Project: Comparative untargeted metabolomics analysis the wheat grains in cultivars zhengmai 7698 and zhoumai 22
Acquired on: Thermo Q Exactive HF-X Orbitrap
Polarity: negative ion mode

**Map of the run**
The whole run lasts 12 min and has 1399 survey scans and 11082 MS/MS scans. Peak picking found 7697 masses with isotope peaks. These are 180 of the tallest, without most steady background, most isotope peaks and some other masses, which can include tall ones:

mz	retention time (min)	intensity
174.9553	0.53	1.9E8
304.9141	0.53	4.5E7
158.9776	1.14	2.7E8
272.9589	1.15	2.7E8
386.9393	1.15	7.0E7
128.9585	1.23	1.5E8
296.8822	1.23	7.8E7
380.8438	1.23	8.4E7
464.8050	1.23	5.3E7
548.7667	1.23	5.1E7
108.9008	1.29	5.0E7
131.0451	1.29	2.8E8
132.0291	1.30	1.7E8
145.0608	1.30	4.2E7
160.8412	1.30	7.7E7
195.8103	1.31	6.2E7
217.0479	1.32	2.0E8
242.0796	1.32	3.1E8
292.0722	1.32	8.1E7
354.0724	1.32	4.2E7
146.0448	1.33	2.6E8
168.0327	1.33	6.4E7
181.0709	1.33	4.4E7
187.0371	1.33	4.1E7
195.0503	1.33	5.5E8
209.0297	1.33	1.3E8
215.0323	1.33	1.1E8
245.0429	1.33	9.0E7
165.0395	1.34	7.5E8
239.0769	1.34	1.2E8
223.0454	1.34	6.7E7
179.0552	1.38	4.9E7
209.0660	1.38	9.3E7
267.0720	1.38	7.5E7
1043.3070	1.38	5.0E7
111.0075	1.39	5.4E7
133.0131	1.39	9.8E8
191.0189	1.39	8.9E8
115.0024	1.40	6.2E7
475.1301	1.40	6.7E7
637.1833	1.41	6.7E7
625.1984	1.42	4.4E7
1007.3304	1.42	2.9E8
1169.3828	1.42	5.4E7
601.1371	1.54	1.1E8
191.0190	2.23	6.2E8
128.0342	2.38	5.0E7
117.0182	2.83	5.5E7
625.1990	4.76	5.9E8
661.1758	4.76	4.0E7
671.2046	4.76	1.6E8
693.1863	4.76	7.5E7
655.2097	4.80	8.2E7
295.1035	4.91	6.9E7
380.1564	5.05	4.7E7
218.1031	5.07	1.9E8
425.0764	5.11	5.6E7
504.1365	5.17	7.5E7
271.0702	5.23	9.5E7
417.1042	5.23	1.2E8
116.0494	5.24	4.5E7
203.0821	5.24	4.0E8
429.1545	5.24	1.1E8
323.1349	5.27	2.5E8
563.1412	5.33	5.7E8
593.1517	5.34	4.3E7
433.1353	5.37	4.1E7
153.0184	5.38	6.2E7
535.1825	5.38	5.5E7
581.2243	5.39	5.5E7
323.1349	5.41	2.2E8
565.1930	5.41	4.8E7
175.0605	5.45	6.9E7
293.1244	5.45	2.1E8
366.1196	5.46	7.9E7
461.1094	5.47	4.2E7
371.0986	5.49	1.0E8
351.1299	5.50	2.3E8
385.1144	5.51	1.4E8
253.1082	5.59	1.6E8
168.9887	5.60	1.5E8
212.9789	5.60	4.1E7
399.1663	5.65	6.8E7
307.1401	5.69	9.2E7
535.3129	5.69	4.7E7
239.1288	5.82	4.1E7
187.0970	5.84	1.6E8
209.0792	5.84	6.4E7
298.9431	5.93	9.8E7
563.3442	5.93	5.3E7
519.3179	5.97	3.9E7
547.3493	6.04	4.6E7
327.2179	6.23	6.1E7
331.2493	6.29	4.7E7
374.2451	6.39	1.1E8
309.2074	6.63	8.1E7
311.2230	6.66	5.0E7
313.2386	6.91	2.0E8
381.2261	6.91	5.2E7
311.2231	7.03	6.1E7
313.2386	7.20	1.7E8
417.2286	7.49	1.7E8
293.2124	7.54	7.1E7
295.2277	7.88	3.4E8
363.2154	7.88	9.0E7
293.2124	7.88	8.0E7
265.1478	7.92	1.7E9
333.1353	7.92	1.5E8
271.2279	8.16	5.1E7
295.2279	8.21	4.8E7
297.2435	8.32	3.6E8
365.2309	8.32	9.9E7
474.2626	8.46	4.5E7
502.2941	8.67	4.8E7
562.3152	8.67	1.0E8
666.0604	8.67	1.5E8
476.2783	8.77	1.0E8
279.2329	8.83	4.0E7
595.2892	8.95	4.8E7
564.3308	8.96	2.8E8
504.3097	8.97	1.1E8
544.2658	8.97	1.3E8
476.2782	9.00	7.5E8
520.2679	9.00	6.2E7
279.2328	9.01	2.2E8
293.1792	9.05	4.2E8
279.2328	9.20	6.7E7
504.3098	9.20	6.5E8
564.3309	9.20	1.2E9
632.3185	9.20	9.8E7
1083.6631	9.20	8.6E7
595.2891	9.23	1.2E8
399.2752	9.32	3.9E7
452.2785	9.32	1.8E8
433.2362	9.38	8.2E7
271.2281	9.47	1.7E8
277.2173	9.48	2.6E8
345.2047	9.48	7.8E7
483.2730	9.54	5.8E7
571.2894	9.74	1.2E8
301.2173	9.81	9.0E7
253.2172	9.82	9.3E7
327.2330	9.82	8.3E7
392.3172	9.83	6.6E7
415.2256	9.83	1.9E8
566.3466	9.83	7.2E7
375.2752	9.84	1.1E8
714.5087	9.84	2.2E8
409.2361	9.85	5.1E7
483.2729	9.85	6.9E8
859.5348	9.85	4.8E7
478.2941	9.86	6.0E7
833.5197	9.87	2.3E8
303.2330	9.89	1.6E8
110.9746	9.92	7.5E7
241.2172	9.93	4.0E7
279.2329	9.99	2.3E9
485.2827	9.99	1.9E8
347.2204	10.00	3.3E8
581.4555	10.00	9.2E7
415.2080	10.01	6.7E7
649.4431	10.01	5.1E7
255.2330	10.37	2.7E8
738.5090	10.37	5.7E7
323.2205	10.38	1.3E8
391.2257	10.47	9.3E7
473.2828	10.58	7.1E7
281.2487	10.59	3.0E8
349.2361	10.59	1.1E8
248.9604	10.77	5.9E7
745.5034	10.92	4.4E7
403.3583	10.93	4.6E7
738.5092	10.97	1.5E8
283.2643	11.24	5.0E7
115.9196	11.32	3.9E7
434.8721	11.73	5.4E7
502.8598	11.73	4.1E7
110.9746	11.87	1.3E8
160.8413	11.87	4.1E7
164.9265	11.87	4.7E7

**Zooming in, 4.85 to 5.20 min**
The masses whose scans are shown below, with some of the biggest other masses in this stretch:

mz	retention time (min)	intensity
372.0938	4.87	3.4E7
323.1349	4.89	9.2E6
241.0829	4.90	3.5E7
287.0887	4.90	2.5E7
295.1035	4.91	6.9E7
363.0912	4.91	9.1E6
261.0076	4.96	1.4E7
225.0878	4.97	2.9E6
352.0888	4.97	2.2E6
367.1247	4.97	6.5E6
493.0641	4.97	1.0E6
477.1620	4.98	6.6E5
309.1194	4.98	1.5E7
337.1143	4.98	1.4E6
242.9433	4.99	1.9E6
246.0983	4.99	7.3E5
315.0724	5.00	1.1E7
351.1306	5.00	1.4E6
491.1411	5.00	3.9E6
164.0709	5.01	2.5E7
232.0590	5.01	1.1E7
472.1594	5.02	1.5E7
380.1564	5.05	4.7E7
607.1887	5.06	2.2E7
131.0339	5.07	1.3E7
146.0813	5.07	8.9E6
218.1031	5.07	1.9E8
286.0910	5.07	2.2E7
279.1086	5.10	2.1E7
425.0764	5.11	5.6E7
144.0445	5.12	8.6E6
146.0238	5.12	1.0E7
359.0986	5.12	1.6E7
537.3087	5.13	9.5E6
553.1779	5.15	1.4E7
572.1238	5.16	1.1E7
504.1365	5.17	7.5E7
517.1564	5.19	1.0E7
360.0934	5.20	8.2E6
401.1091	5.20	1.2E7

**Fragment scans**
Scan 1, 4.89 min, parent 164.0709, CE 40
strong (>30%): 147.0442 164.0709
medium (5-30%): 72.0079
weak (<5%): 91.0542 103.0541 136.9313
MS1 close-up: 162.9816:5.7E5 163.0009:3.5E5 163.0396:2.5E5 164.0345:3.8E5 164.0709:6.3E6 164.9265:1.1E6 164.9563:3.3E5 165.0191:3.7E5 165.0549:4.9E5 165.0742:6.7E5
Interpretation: [M-H]- of C9H11NO2: Phenylalanine, NC(Cc1ccccc1)C(=O)O.
Peaks: 72.0079 = C2H2NO2- (C7H8 lost); 103.0541 = C8H7- (CH3NO2 lost); 147.0442 = C9H7O2- (NH3 lost); 164.0709 = precursor
Chance of each structure for C9H11NO2 [M-H]-: Phenylalanine, NC(Cc1ccccc1)C(=O)O: 0.97; not listed: 0.03

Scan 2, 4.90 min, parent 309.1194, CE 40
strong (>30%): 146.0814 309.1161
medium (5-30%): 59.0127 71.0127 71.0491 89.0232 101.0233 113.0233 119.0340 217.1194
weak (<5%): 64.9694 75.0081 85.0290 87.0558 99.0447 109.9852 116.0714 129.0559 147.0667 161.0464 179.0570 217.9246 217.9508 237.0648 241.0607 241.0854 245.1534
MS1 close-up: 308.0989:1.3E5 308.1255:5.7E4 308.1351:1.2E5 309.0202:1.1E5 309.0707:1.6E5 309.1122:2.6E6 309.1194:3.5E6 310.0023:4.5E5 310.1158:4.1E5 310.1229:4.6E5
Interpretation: C12H21O9-; most likely C12H22O9 as [M-H]-. No structure assigned. This scan alone may not settle the call.
Peaks: 59.0127 = C2H3O2-; 71.0127 = C3H3O2-; 71.0491 = C4H7O-; 75.0081 = C2H3O3-; 85.0290 = C4H5O2-; 89.0232 = C3H5O3-; 99.0447 = C5H7O2-; 101.0233 = C4H5O3-; 113.0233 = C5H5O3- (C7H16O6 lost); 119.0340 = C4H7O4- (C8H14O5 lost); 129.0559 = C6H9O3- (C6H12O6 lost); 309.1161 = precursor

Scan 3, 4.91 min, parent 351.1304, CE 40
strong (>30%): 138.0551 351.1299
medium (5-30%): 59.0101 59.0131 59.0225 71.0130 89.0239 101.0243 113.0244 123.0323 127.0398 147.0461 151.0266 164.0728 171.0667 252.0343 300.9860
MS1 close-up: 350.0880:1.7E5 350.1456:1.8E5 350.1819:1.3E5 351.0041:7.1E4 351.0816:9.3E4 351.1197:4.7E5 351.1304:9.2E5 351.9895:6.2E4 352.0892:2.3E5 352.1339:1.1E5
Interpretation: Elutes with scan 1, and together they fit one molecule, C9H11NO2, as [M-H]- there and [2M+Na-2H]- here. Without that clue: Precursor loses C6H12O6 to 171.0667.

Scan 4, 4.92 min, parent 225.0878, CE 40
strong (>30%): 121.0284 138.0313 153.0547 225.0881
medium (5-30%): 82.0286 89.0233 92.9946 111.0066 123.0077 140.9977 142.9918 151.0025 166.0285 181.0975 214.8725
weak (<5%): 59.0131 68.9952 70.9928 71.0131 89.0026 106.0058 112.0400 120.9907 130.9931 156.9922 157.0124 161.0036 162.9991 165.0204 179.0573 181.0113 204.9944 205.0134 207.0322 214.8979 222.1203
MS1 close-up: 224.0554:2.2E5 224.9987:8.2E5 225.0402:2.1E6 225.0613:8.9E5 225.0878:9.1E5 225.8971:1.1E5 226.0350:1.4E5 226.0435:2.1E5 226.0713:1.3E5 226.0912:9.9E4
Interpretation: Ion formula probably C10H13N2O4-. The call may need more than this one scan. The spectrum may be mixed.
Peaks: 59.0131 = C2H3O2- (C8H10N2O2 lost); 82.0286 = C4H4NO- (C6H9NO3 lost); 89.0233 = C3H5O3- (C7H8N2O lost); 121.0284 = C7H5O2- (C3H8N2O2 lost); 138.0313 = C7H6O3-•; 153.0547 = C8H9O3- (C2H4N2O lost); 181.0975 = C9H13N2O2- (CO2 lost); 225.0881 = precursor
Chance of each structure for C10H14N2O4 [M-H]-: Cyclo(Pro-Glu), O=C(O)CCC1NC(=O)C2CCCN2C1=O: 0.31; not listed: 0.69

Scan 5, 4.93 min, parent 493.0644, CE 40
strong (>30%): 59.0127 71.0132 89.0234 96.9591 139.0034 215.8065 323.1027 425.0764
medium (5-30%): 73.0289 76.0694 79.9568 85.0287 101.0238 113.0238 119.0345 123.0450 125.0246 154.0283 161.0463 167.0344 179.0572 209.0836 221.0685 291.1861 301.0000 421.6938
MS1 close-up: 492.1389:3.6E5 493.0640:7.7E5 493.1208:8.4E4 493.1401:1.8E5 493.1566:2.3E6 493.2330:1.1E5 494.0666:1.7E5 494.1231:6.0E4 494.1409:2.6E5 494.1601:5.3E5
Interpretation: No confident match or formula. The spectrum may be mixed.

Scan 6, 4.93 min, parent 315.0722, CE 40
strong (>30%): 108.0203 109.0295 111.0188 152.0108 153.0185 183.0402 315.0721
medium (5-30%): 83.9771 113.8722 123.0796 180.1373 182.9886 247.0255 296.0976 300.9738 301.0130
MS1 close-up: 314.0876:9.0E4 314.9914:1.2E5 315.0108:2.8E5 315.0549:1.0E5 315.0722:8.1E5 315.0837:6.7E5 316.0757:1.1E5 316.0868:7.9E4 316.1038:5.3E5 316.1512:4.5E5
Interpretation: Ion formula C13H15O9-; adduct and structure open. Class: Organooxygen compounds. The spectrum may be mixed.
Peaks: 108.0203 = C6H4O2-•; 109.0295 = C6H5O2-; 152.0108 = C7H4O4-•; 153.0185 = C7H5O4- (C6H10O5 lost); 315.0721 = precursor

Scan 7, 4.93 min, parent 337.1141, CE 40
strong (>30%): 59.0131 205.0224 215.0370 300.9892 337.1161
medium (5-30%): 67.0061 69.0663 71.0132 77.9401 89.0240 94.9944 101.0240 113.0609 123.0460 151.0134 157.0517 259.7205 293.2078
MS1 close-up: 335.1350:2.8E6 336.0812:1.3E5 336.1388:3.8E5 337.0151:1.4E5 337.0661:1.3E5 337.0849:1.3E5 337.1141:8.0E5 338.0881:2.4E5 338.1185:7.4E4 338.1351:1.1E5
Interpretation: Ion formula probably C13H21O10-. This scan alone may not settle the call. Some main peaks are unassigned, so the spectrum may be mixed.

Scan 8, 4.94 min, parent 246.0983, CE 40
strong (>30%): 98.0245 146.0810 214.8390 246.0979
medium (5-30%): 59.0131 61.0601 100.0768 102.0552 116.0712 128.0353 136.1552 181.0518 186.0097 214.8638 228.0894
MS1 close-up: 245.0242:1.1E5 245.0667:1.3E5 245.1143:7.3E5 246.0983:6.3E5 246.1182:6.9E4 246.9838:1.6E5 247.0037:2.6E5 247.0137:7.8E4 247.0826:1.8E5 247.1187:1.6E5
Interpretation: Ion formula probably C10H16NO6-.
Peaks: 59.0131 = C2H3O2- (C8H13NO4 lost); 98.0245 = C4H4NO2- (C6H12O4 lost); 100.0768 = C5H10NO- (C5H6O5 lost); 102.0552 = C4H8NO2- (C6H8O4 lost); 116.0712 = C5H10NO2- (C5H6O4 lost); 128.0353 = C5H6NO3- (C5H10O3 lost); 146.0810 = C6H12NO3- (C4H4O3 lost); 246.0979 = precursor

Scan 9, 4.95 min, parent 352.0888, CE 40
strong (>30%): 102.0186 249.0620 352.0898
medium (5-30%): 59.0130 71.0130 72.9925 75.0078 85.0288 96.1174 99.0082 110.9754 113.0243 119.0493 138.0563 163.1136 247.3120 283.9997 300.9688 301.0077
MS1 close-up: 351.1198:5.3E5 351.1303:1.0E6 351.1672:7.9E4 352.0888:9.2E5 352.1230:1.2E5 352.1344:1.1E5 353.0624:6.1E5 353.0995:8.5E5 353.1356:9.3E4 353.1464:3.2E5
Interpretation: No confident match or formula.

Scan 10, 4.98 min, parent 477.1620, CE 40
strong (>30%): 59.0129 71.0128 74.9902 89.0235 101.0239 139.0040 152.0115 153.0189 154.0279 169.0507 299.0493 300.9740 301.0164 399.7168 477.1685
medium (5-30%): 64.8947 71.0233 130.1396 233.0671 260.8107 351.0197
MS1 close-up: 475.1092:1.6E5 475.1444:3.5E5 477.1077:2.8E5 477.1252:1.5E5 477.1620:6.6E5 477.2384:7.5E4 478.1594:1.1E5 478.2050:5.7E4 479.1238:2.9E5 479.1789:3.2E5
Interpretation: No annotation.

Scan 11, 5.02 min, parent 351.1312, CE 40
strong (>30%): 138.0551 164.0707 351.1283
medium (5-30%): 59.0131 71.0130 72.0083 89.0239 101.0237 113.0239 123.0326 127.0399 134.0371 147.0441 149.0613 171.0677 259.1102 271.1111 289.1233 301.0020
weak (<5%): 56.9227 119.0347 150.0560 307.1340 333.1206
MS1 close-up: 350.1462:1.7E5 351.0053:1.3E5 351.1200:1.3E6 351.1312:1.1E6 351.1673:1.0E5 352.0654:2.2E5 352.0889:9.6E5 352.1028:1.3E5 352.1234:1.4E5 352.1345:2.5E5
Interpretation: Elutes with scan 1, and together they fit one molecule, C9H11NO2, as [M-H]- there and [2M+Na-2H]- here. Going by this scan only: Ion formula probably C14H23O10-. This ion alone may not settle the call. Some main peaks are unassigned, so the spectrum may be mixed. The spectrum may be mixed.

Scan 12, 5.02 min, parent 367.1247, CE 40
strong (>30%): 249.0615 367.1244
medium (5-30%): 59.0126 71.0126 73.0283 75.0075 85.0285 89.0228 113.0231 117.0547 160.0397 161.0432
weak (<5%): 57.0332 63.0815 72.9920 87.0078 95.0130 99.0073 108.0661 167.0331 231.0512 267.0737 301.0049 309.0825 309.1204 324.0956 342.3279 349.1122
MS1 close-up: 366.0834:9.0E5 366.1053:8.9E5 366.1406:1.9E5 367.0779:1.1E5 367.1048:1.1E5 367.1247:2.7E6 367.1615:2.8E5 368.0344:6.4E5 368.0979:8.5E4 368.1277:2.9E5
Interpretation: Ion formula probably C14H23O11-. This scan alone may not settle the call.
Peaks: 59.0126 = C2H3O2-; 71.0126 = C3H3O2-; 72.9920 = C2HO3-; 73.0283 = C3H5O2-; 75.0075 = C2H3O3-; 85.0285 = C4H5O2-; 87.0078 = C3H3O3-; 95.0130 = C5H3O2-; 99.0073 = C4H3O3-; 113.0231 = C5H5O3-; 117.0547 = C5H9O3-; 167.0331 = C8H7O4-; 349.1122 = C14H21O10- (H2O lost); 367.1244 = precursor

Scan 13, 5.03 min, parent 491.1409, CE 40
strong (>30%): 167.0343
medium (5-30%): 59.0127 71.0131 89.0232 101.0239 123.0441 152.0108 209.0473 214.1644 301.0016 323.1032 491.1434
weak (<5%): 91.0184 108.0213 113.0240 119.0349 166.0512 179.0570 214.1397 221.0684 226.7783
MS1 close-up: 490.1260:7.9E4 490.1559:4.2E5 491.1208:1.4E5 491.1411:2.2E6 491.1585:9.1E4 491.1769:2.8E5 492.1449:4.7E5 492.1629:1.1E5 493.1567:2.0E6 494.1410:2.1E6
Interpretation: Ion formula C20H27O14-; adduct and structure open. Class: Tannins.
Peaks: 59.0127 = C2H3O2-; 71.0131 = C3H3O2-; 89.0232 = C3H5O3-; 101.0239 = C4H5O3-; 113.0240 = C5H5O3-; 119.0349 = C4H7O4-; 123.0441 = C7H7O2-; 152.0108 = C7H4O4-•; 167.0343 = C8H7O4-; 491.1434 = precursor

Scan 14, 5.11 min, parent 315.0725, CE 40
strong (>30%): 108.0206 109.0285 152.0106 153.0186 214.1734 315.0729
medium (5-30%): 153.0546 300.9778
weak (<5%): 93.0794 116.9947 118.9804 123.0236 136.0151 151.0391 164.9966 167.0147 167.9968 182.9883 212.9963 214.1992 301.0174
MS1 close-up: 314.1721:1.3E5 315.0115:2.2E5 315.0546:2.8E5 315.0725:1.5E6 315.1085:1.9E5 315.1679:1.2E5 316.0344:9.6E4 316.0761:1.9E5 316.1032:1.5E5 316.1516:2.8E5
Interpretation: Precursor loses C6H10O5 to 153.0186.

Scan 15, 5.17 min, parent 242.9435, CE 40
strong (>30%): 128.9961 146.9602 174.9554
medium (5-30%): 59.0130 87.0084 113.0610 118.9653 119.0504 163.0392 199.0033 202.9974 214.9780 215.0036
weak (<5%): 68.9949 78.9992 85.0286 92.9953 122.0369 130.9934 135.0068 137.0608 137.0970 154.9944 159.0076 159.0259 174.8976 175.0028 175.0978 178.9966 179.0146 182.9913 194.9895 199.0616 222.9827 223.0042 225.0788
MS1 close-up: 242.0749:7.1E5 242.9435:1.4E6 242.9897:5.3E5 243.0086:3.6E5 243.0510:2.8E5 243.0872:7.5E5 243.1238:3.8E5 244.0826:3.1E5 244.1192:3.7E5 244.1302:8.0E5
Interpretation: Unknown. The spectrum may be mixed.

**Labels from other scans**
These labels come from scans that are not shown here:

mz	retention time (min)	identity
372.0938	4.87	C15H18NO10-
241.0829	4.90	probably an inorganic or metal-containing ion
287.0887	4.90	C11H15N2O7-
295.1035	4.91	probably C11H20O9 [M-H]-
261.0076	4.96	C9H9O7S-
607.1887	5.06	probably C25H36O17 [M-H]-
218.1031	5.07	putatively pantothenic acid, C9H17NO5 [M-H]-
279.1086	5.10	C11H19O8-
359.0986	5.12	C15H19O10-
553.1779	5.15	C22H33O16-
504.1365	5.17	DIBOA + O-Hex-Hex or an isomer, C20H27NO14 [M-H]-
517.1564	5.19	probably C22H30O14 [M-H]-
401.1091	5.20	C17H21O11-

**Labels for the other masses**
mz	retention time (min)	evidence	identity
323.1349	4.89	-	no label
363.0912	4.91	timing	probably [M-H+HCOONa]- of the molecule that gives 295.1035 (C11H20O9)
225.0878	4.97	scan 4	tentatively C10H13N2O4- (the spectrum may be mixed)
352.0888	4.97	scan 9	no label
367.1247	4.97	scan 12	tentatively C14H23O11-
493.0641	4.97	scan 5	no label
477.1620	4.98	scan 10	no label
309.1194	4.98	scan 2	probably C12H22O9 [M-H]-
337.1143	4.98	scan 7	tentatively C13H21O10- (the spectrum may be mixed)
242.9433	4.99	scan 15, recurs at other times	no label (perhaps background, or a peak's tail)
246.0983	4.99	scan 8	tentatively C10H16NO6-
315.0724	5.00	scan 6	C13H15O9- (the spectrum may be mixed)
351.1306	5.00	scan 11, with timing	tentatively C14H23O10- (the spectrum may be mixed), though it may just be [2M+Na-2H]- of the molecule that gives 164.0709 (Phenylalanine)
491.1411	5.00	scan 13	C20H27O14-
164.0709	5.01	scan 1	Phenylalanine, C9H11NO2 [M-H]-
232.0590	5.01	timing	probably [M-H+HCOONa]- of the molecule that gives 164.0709 (Phenylalanine)
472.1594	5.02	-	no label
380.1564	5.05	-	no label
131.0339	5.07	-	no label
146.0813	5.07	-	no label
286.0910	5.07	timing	probably [M-H+HCOONa]- of the molecule that gives 218.1031 (putatively pantothenic acid)
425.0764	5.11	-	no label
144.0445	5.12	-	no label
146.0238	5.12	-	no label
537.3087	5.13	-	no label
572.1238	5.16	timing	probably [M-H+HCOONa]- of the molecule that gives 504.1365 (DIBOA + O-Hex-Hex or an isomer)
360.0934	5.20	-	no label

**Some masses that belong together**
- At 4.91 min, 2 masses probably come from one molecule, C11H20O9: 295.1035 [M-H]- and 363.0912 [M-H+HCOONa]-.
- At 5.01 min, 2 masses probably come from one molecule, Phenylalanine (C9H11NO2): 164.0709 [M-H]- and 232.0590 [M-H+HCOONa]-.
- At 5.07 min, 2 masses probably come from one molecule, putatively pantothenic acid (C9H17NO5): 218.1031 [M-H]- and 286.0910 [M-H+HCOONa]-.
- At 5.17 min, 2 masses probably come from one molecule, DIBOA + O-Hex-Hex or an isomer (C20H27NO14): 504.1365 [M-H]- and 572.1238 [M-H+HCOONa]-.